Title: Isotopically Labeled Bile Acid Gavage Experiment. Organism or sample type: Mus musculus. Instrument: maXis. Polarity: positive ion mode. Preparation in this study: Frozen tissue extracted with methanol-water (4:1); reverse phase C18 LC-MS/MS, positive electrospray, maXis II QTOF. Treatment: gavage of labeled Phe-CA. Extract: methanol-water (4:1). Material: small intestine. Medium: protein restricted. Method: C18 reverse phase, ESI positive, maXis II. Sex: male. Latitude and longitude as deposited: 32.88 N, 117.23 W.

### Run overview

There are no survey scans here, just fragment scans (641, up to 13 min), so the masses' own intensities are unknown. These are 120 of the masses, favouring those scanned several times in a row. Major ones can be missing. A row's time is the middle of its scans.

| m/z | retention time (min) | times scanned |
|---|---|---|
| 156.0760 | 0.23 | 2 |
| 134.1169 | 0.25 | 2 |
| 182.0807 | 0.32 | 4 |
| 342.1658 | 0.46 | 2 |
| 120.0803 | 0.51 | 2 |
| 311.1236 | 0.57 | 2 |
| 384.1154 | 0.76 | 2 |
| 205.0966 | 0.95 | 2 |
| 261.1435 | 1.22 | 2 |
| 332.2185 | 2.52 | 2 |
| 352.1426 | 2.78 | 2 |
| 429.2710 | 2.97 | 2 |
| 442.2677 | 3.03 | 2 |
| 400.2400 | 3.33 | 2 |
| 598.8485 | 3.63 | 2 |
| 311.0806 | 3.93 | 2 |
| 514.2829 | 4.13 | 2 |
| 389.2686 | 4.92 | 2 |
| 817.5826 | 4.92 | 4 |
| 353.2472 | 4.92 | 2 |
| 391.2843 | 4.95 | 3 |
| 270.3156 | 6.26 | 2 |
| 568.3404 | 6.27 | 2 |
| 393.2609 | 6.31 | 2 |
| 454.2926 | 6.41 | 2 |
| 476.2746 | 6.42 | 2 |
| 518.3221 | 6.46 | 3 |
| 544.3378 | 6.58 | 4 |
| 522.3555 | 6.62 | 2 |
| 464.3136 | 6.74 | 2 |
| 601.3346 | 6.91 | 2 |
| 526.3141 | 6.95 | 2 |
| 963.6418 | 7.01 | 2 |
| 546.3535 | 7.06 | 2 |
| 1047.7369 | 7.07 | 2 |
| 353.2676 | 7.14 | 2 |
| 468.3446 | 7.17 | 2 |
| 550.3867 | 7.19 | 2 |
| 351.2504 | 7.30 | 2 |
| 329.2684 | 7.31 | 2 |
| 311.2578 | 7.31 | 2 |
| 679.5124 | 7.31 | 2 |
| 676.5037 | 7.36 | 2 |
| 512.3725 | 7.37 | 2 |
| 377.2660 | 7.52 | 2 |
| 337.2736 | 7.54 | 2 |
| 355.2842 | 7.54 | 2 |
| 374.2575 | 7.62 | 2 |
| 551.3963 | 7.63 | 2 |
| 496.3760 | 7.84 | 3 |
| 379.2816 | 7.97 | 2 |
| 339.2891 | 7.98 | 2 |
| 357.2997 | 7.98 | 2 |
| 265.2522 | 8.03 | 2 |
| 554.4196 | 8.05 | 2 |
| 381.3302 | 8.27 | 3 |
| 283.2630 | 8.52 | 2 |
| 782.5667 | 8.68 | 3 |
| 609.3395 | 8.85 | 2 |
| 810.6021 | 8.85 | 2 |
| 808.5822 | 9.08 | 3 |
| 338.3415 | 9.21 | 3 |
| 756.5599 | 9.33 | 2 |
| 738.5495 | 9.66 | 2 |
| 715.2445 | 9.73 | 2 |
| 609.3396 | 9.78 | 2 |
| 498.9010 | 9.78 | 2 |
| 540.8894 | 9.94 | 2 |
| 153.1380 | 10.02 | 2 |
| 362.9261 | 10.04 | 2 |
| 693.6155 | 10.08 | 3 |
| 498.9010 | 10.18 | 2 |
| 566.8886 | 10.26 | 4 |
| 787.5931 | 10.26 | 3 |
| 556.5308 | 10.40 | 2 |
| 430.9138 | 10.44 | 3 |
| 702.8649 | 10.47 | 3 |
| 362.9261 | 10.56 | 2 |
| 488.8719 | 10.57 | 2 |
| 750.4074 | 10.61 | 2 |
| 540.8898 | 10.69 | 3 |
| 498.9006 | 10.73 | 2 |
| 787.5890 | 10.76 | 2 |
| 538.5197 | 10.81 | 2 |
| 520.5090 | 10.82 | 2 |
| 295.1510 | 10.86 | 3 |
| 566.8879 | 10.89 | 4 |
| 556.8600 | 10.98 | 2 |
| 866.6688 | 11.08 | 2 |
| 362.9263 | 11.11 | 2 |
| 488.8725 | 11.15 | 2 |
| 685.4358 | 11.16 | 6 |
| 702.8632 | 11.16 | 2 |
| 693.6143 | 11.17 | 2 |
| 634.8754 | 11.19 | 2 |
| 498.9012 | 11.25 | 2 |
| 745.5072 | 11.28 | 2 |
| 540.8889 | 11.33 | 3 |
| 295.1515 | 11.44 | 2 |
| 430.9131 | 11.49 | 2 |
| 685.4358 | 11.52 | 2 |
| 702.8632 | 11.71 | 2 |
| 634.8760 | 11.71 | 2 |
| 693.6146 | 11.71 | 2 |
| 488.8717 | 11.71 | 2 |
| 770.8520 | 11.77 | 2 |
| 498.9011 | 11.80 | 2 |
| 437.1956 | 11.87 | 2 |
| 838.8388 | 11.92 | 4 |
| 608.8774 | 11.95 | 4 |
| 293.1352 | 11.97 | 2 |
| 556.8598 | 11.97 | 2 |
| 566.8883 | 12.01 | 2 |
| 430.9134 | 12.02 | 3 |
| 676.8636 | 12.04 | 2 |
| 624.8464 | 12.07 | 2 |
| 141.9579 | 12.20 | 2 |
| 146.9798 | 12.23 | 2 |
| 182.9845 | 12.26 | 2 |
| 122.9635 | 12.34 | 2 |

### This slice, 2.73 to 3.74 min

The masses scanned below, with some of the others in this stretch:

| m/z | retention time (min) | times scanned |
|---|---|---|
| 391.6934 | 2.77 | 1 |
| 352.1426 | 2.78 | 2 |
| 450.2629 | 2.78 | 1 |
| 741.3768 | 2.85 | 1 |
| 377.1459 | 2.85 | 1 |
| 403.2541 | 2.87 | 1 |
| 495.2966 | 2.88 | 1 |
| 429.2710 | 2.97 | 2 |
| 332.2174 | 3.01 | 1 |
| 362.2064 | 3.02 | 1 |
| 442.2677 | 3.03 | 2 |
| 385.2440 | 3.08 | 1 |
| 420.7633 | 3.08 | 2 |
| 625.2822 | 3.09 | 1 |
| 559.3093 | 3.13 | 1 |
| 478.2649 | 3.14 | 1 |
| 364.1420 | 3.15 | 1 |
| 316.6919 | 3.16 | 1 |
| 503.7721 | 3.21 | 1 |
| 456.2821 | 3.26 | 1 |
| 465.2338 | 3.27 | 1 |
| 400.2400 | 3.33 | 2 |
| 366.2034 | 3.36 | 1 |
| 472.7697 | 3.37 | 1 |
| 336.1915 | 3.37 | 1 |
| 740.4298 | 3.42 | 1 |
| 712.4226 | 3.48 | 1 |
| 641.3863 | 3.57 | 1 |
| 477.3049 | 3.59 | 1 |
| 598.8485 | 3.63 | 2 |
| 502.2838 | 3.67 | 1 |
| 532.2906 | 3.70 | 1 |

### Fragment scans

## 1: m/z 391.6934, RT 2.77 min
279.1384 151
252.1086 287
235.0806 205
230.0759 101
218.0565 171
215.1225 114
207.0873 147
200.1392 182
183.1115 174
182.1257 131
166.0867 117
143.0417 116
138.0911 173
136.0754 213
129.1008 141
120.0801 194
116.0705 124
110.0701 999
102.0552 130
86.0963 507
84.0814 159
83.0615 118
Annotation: By mass alone: 138.0911 C8H12NO+, 136.0754 C8H10NO+, 120.0801 C8H10N+, 116.0705 C5H10NO2+, 102.0552 C4H8NO2+, 86.0963 C5H12N+.

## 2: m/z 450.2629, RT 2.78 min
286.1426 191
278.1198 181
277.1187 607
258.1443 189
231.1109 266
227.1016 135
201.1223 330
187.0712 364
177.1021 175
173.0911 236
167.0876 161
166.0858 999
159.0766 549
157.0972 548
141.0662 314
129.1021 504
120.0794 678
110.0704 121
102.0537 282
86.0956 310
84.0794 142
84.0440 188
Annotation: By mass alone: 173.0911 C7H13N2O3+, 129.1021 C6H13N2O+, 110.0704 C5H8N3+, 86.0956 C5H12N+, 84.0440 C4H6NO+.

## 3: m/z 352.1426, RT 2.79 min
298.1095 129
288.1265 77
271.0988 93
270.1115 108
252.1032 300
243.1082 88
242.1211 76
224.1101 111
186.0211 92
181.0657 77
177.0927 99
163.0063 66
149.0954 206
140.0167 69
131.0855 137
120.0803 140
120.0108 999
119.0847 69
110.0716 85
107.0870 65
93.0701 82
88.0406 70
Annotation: Likely formula C14H25NO7S ([M+H]+, ion C14H26NO7S+). (p = 0.78).
Peak formulas, by exact mass: 93.0701 = C7H9+; 119.0847 = C9H11+; 120.0108 = C3H6NO2S+; 120.0803 = C8H10N+; 131.0855 = C10H11+; 140.0167 = C6H6NOS+; 149.0954 = C10H13O+; 163.0063 = C5H7O4S+ loss of C9H19NO3; 186.0211 = C7H8NO3S+; 224.1101 = C12H18NOS+; 242.1211 = C12H20NO2S+ loss of C2H6O5; 271.0988 = C13H19O4S+; 288.1265 = C13H22NO4S+ loss of CH2O2 + H2O; 298.1095 = C14H20NO4S+ loss of 3 H2O

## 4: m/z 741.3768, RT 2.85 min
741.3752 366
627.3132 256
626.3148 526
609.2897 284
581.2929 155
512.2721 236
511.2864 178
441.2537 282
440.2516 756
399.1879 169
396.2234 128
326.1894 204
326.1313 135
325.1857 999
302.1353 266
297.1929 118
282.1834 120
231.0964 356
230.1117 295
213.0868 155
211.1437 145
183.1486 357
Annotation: Ion formula probably C32H53N8O12+. (p = 0.70).
Peak formulas, by exact mass: 183.1486 = C10H19N2O+; 211.1437 = C11H19N2O2+; 230.1117 = C7H14N6O3+•; 231.0964 = C9H15N2O5+; 282.1834 = C19H24NO+; 302.1353 = C13H16N7O2+; 396.2234 = C18H30N5O5+; 627.3132 = C31H43N6O8+; 741.3752 = precursor

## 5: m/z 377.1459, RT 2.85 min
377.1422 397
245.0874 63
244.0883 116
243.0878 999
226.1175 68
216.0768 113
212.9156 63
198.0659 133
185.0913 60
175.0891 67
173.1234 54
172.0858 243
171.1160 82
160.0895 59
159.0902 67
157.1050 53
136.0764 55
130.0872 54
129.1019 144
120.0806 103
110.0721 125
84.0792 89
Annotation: Tentatively Riboflavin, Cc1cc2nc3c(=O)[nH]c(=O)nc-3n(CC(O)C(O)C(O)CO)c2cc1C (C17H20N4O6, [M+H]+). (p = 0.58). Likely class: Pteridines and derivatives.
Peak formulas, by exact mass: 120.0806 = C8H10N+; 129.1019 = C6H13N2O+; 159.0902 = C10H11N2+; 171.1160 = C13H15+; 172.0858 = C10H10N3+; 185.0913 = C8H13N2O3+ loss of C9H8N2O3; 198.0659 = C11H8N3O+ loss of C6H13NO5; 216.0768 = C11H10N3O2+ loss of C6H11NO4; 226.1175 = C10H16N3O3+ loss of C7H5NO3; 245.0874 = C8H13N4O5+ loss of C9H8O; 377.1422 = precursor
Ranked candidates for C17H20N4O6 [M+H]+: 58% Riboflavin, Cc1cc2nc3c(=O)[nH]c(=O)nc-3n(CC(O)C(O)C(O)CO)c2cc1C; 9% Cc1ccc2c(nc3c(=O)[nH]c(=O)nc-3n2CC(O)C(O)C(O)CO)c1C; 33% none of these

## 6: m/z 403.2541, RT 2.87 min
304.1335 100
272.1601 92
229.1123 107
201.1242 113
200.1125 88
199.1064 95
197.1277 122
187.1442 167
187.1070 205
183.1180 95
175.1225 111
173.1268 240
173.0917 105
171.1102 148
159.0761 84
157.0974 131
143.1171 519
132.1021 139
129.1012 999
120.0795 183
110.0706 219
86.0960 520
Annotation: Likely formula C18H34N4O6 ([M+H]+, ion C18H35N4O6+). A better scan would help confirm this. (p = 0.70).
Peak formulas, by exact mass: 86.0960 = C5H12N+; 110.0706 = C5H8N3+; 120.0795 = C8H10N+; 129.1012 = C6H13N2O+; 132.1021 = C6H14NO2+; 143.1171 = C7H15N2O+; 157.0974 = C7H13N2O2+; 159.0761 = C6H11N2O3+; 173.0917 = C7H13N2O3+; 175.1225 = C11H15N2+; 187.1070 = C8H15N2O3+; 187.1442 = C9H19N2O2+; 197.1277 = C10H17N2O2+; 199.1064 = C9H15N2O3+; 272.1601 = C12H22N3O4+ loss of C6H13NO2

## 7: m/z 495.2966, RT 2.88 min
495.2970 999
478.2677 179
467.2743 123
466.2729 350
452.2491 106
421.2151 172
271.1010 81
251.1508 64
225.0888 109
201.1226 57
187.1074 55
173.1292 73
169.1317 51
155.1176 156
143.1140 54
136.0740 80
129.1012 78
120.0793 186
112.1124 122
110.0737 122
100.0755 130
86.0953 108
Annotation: Likely formula C28H38N4O4 ([M+H]+, ion C28H39N4O4+). A better scan would help confirm this. (p = 0.88).
Peak formulas, by exact mass: 86.0953 = C5H12N+; 100.0755 = C5H10NO+; 112.1124 = C7H14N+; 129.1012 = C6H13N2O+; 136.0740 = C6H8N4+•; 155.1176 = C8H15N2O+; 187.1074 = C8H15N2O3+; 201.1226 = C9H17N2O3+; 225.0888 = C13H11N3O+•; 251.1508 = C14H21NO3+•; 478.2677 = C28H36N3O4+ loss of NH3; 495.2970 = precursor
Ranked candidates for C28H38N4O4 [M+H]+: 11% O=C1CC2NCCCNCCCCN(CCCN1)C(=O)CCc1ccc(O)c(c1)Oc1ccc2cc1 (in silico); 3% O=C1CC2NCCCNCCCCN(CCCN1)C(=O)C(Cc1ccc(O)cc1)c1cc2ccc1O (in silico); 86% none of these

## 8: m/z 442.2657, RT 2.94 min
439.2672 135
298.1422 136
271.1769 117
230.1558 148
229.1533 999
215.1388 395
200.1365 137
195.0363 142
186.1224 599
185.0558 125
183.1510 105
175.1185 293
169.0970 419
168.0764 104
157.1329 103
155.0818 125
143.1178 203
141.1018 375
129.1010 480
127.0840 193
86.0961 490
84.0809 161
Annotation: Ion formula probably C20H36N5O6+. (p = 0.52).
Peak formulas, by exact mass: 84.0809 = C5H10N+; 86.0961 = C5H12N+; 129.1010 = C6H13N2O+; 141.1018 = C7H13N2O+; 143.1178 = C7H15N2O+; 155.0818 = C7H11N2O2+; 157.1329 = C8H17N2O+; 168.0764 = C7H10N3O2+; 169.0970 = C8H13N2O2+; 175.1185 = C6H15N4O2+; 185.0558 = C7H9N2O4+; 186.1224 = C8H16N3O2+; 215.1388 = C10H19N2O3+; 229.1533 = C11H21N2O3+; 298.1422 = C18H20NO3+

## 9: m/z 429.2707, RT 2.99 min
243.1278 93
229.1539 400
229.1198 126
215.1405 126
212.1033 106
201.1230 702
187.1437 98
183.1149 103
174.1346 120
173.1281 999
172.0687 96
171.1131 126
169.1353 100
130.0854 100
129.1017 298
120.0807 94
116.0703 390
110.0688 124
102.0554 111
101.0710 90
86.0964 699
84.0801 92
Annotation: Ion formula probably C20H37N4O6+. (p = 0.90).
Peak formulas, by exact mass: 84.0801 = C5H10N+; 86.0964 = C5H12N+; 101.0710 = C4H9N2O+; 102.0554 = C4H8NO2+; 116.0703 = C5H10NO2+; 120.0807 = C8H10N+; 129.1017 = C6H13N2O+; 130.0854 = C6H12NO2+; 171.1131 = C8H15N2O2+; 173.1281 = C8H17N2O2+; 187.1437 = C9H19N2O2+; 201.1230 = C9H17N2O3+; 212.1033 = C11H16O4+•; 215.1405 = C13H17N3+•; 229.1198 = C13H15N3O+•; 229.1539 = C11H21N2O3+

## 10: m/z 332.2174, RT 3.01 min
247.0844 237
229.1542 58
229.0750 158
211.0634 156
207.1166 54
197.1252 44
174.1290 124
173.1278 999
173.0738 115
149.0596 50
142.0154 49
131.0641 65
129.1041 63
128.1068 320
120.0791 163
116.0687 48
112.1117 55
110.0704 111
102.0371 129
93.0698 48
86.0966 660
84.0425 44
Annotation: Ion formula probably C15H30N3O5+. (p = 0.77).
Peak formulas, by exact mass: 86.0966 = C5H12N+; 93.0698 = C7H9+; 110.0704 = C5H8N3+; 112.1117 = C7H14N+; 128.1068 = C7H14NO+; 149.0596 = C9H9O2+; 173.1278 = C8H17N2O2+ loss of C7H13NO3; 229.1542 = C11H21N2O3+ loss of C4H9NO2
Ranked candidates for C15H29N3O5 [M+H]+: 20% Ser-Ile-Ile, CCC(C)C(NC(=O)C(NC(=O)C(N)CO)C(C)CC)C(=O)O; 6% Ser-Ile-Leu, CCC(C)C(NC(=O)C(N)CO)C(=O)NC(CC(C)C)C(=O)O; 6% Leu-Leu-Ser, CC(C)CC(N)C(=O)NC(CC(C)C)C(=O)NC(CO)C(=O)O; 5% Ser-Leu-Ile, CCC(C)C(NC(=O)C(CC(C)C)NC(=O)C(N)CO)C(=O)O; 5% Ser-Leu-Leu, CC(C)CC(NC(=O)C(CC(C)C)NC(=O)C(N)CO)C(=O)O; 58% none of these

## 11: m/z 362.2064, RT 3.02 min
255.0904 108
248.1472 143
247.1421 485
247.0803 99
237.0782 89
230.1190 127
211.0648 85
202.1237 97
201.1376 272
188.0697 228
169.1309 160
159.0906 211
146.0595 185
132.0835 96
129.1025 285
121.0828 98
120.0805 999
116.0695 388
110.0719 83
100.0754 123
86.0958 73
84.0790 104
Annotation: [M+H]+ of C19H27N3O4; a weak lead is Val-Phe-Pro, CC(C)C(N)C(=O)NC(Cc1ccccc1)C(=O)N1CCCC1C(=O)O or something close to it. (p = 0.51). Likely class: Carboxylic acids and derivatives. A better scan would help confirm this.
Peak formulas, by exact mass: 86.0958 = C5H12N+; 100.0754 = C5H10NO+; 116.0695 = C5H10NO2+; 120.0805 = C8H10N+; 129.1025 = C6H13N2O+; 146.0595 = C9H8NO+; 159.0906 = C10H11N2+; 188.0697 = C11H10NO2+ loss of C8H18N2O2; 201.1376 = C13H17N2+ loss of C6H11NO4
Ranked candidates for C19H27N3O4 [M+H]+: 7% Val-Phe-Pro, CC(C)C(N)C(=O)NC(Cc1ccccc1)C(=O)N1CCCC1C(=O)O; 4% Phe-Val-Pro, CC(C)C(NC(=O)C(N)Cc1ccccc1)C(=O)N1CCCC1C(=O)O; 89% none of these

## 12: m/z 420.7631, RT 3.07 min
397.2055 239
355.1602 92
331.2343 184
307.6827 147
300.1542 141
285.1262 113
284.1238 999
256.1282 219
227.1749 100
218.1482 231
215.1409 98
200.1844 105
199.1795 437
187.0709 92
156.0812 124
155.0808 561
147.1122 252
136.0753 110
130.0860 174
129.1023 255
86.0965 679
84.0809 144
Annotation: By mass alone: 155.0808 C7H11N2O2+, 147.1122 C6H15N2O2+, 136.0753 C8H10NO+, 130.0860 C6H12NO2+, 129.1023 C6H13N2O+, 86.0965 C5H12N+, 84.0809 C5H10N+.

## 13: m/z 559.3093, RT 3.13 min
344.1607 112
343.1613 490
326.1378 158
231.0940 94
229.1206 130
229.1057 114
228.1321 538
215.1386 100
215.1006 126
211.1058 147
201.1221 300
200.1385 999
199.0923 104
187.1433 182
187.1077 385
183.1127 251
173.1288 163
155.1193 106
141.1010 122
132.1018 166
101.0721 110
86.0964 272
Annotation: Likely formula C24H42N6O9 ([M+H]+, ion C24H43N6O9+). (p = 0.87).
Peak formulas, by exact mass: 86.0964 = C5H12N+; 132.1018 = C6H14NO2+; 141.1010 = C7H13N2O+; 173.1288 = C8H17N2O2+; 183.1127 = C9H15N2O2+; 187.1077 = C8H15N2O3+; 187.1433 = C9H19N2O2+; 200.1385 = C9H18N3O2+; 201.1221 = C9H17N2O3+; 211.1058 = C8H13N5O2+•; 215.1006 = C7H13N5O3+•; 215.1386 = C10H19N2O3+; 228.1321 = C8H16N6O2+•; 229.1057 = C11H17O5+; 229.1206 = C13H15N3O+•
Ranked candidates for C24H42N6O9 [M+H]+: 15% CC(C)CC(NC(=O)C(N)CC(N)=O)C(=O)NC(CC(=O)O)C(=O)NC(C(=O)NC(C(=O)O)C(C)C)C(C)C (in silico); 85% none of these

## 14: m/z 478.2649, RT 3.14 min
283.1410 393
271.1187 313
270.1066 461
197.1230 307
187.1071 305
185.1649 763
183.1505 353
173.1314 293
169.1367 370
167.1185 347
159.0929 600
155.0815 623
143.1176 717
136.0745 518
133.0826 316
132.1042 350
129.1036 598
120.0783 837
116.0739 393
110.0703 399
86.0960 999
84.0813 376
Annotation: By mass alone: 173.1314 C13H17+, 155.0815 C7H11N2O2+, 143.1176 C7H15N2O+, 110.0703 C5H8N3+, 86.0960 C5H12N+.

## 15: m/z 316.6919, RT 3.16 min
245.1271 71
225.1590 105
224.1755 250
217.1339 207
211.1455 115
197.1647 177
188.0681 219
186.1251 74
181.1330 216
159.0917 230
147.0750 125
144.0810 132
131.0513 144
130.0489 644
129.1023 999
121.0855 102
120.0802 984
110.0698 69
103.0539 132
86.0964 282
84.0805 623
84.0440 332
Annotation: By mass alone: 103.0539 C8H7+, 86.0964 C5H12N+, 84.0805 C5H10N+, 84.0440 C4H6NO+.

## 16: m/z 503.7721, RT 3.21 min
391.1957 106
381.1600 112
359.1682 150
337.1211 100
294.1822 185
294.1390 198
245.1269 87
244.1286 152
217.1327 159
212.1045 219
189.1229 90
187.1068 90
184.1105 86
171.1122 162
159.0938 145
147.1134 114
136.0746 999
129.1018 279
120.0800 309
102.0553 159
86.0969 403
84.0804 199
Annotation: By mass alone: 171.1122 C8H15N2O2+, 129.1018 C6H13N2O+, 120.0800 C8H10N+, 102.0553 C4H8NO2+, 84.0804 C5H10N+.

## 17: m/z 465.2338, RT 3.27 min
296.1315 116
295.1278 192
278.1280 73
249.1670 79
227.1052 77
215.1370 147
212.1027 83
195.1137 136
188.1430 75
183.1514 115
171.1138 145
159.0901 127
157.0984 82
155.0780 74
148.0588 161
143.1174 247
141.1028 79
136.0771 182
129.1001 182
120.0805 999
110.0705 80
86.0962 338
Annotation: Ion formula probably C22H33N4O7+. (p = 0.80).
Peak formulas, by exact mass: 86.0962 = C5H12N+; 110.0705 = C5H8N3+; 120.0805 = C8H10N+; 141.1028 = C7H13N2O+; 143.1174 = C7H15N2O+; 188.1430 = C13H18N+; 212.1027 = C9H14N3O3+; 227.1052 = C15H15O2+; 295.1278 = C14H19N2O5+ loss of C8H14N2O2

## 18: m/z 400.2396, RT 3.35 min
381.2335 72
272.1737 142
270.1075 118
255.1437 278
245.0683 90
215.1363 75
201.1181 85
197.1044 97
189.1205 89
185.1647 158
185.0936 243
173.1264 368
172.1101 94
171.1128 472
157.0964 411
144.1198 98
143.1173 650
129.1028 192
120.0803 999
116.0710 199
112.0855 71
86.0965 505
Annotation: By mass alone: 157.0964 C7H13N2O2+, 143.1173 C7H15N2O+, 120.0803 C8H10N+, 86.0965 C5H12N+.

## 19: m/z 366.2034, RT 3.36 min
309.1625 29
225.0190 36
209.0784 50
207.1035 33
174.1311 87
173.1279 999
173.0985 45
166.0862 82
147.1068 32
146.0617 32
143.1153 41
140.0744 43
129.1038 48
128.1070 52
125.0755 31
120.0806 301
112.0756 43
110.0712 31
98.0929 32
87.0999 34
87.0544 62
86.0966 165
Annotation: [M+H]+ of C18H27N3O5; a weak lead is Ser-Leu-Phe, CC(C)CC(NC(=O)C(N)CO)C(=O)NC(Cc1ccccc1)C(=O)O or something close to it. (p = 0.52).
Peak formulas, by exact mass: 86.0966 = C5H12N+; 87.0544 = C3H7N2O+; 112.0756 = C6H10NO+; 120.0806 = C8H10N+; 128.1070 = C7H14NO+; 166.0862 = C9H12NO2+; 173.1279 = C8H17N2O2+ loss of C10H11NO3
Ranked candidates for C18H27N3O5 [M+H]+: 26% Ser-Leu-Phe, CC(C)CC(NC(=O)C(N)CO)C(=O)NC(Cc1ccccc1)C(=O)O; 7% Ser-Ile-Phe, CCC(C)C(NC(=O)C(N)CO)C(=O)NC(Cc1ccccc1)C(=O)O; 67% none of these

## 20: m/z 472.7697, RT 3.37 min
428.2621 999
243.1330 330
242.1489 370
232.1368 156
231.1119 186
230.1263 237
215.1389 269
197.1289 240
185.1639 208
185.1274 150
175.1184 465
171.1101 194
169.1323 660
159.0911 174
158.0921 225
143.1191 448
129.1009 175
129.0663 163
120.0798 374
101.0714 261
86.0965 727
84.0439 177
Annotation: By mass alone: 159.0911 C10H11N2+, 158.0921 C6H12N3O2+, 120.0798 C8H10N+, 86.0965 C5H12N+, 84.0439 C4H6NO+.

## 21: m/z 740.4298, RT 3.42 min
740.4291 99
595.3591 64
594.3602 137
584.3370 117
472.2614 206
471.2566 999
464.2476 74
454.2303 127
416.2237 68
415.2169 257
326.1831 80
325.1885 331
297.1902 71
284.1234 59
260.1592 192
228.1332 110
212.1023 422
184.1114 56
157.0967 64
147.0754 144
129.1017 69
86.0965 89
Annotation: Likely formula C33H57N9O10 ([M+H]+, ion C33H58N9O10+). (p = 0.84).
Peak formulas, by exact mass: 86.0965 = C5H12N+; 129.1017 = C6H13N2O+; 147.0754 = C5H11N2O3+; 157.0967 = C7H13N2O2+; 184.1114 = C13H14N+; 212.1023 = C9H14N3O3+; 228.1332 = C10H18N3O3+; 260.1592 = C11H22N3O4+; 326.1831 = C15H20N9+; 454.2303 = C22H34N2O8+•; 584.3370 = C26H46N7O8+ loss of C7H12N2O2; 740.4291 = precursor

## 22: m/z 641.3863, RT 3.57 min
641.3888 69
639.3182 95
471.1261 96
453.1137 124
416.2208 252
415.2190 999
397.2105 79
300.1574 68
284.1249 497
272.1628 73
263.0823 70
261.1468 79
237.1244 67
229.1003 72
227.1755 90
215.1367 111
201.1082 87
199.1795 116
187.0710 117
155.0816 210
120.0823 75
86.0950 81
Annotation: Likely formula C30H52N6O9 ([M+H]+, ion C30H53N6O9+). (p = 0.87).
Peak formulas, by exact mass: 155.0816 = C7H11N2O2+; 187.0710 = C7H11N2O4+; 199.1795 = C11H23N2O+; 201.1082 = C6H13N6O2+; 227.1755 = C12H23N2O2+; 229.1003 = C18H13+; 261.1468 = C16H21O3+; 263.0823 = C4H15N4O9+; 272.1628 = C17H22NO2+; 641.3888 = precursor

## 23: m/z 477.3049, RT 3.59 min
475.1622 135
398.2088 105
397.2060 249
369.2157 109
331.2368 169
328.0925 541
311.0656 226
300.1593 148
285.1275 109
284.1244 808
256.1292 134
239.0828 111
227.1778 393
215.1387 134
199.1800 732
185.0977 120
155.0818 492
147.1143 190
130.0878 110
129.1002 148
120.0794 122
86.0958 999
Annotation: By mass alone: 86.0958 C5H12N+.

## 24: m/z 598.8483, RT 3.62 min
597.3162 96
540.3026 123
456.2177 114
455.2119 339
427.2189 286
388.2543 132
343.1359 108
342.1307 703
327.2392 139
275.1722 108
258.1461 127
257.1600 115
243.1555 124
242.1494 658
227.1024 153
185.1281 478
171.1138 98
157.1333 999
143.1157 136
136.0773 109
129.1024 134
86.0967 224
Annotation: By mass alone: 157.1333 C8H17N2O+, 129.1024 C6H13N2O+, 86.0967 C5H12N+.

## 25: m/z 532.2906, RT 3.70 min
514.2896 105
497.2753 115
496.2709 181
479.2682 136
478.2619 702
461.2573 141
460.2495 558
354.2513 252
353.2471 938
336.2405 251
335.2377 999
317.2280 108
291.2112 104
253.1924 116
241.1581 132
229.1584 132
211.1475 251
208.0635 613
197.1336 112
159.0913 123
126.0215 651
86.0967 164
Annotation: Likely formula C26H45NO8S ([M+H]+, ion C26H46NO8S+). (p = 0.97).
Peak formulas, by exact mass: 86.0967 = C5H12N+; 126.0215 = C2H8NO3S+; 208.0635 = C7H14NO4S+; 211.1475 = C16H19+; 229.1584 = C16H21O+; 241.1581 = C17H21O+; 317.2280 = C21H33S+; 353.2471 = C24H33O2+; 460.2495 = C26H38NO4S+; 478.2619 = C26H40NO5S+ loss of 3 H2O; 496.2709 = C26H42NO6S+ loss of 2 H2O

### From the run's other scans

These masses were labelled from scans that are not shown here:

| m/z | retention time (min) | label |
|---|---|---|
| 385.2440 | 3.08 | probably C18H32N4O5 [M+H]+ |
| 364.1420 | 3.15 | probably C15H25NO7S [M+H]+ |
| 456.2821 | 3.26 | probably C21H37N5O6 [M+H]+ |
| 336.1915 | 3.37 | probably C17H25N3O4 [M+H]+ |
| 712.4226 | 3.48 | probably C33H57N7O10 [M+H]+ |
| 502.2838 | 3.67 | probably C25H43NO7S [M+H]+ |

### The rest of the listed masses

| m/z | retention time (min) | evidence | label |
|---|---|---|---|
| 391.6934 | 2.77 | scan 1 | unknown |
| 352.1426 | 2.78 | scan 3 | probably C14H25NO7S [M+H]+ |
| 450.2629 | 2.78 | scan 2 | unknown |
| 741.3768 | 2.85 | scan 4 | tentatively C32H53N8O12+ |
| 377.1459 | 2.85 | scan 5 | tentatively Riboflavin, C17H20N4O6 [M+H]+ |
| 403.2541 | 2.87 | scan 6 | probably C18H34N4O6 [M+H]+ |
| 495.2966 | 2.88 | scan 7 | probably C28H38N4O4 [M+H]+ |
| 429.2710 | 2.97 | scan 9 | tentatively C20H37N4O6+ |
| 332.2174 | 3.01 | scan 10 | tentatively C15H30N3O5+ |
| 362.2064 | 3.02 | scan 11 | tentatively Val-Phe-Pro or an isomer, C19H27N3O4 [M+H]+ |
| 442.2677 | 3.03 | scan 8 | tentatively C20H36N5O6+ |
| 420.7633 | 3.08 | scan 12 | unknown |
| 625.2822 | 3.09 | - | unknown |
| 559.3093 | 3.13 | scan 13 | probably C24H42N6O9 [M+H]+ |
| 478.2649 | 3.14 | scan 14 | unknown |
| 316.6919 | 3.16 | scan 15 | unknown |
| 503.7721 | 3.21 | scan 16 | unknown |
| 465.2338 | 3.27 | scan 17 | tentatively C22H33N4O7+ |
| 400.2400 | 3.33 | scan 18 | unknown |
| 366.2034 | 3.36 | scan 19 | tentatively Ser-Leu-Phe or an isomer, C18H27N3O5 [M+H]+ |
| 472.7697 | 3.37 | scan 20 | unknown |
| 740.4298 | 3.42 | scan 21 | probably C33H57N9O10 [M+H]+ |
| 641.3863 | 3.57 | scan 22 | probably C30H52N6O9 [M+H]+ |
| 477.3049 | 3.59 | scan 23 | unknown |
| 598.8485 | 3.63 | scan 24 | unknown |
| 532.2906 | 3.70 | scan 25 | probably C26H45NO8S [M+H]+ |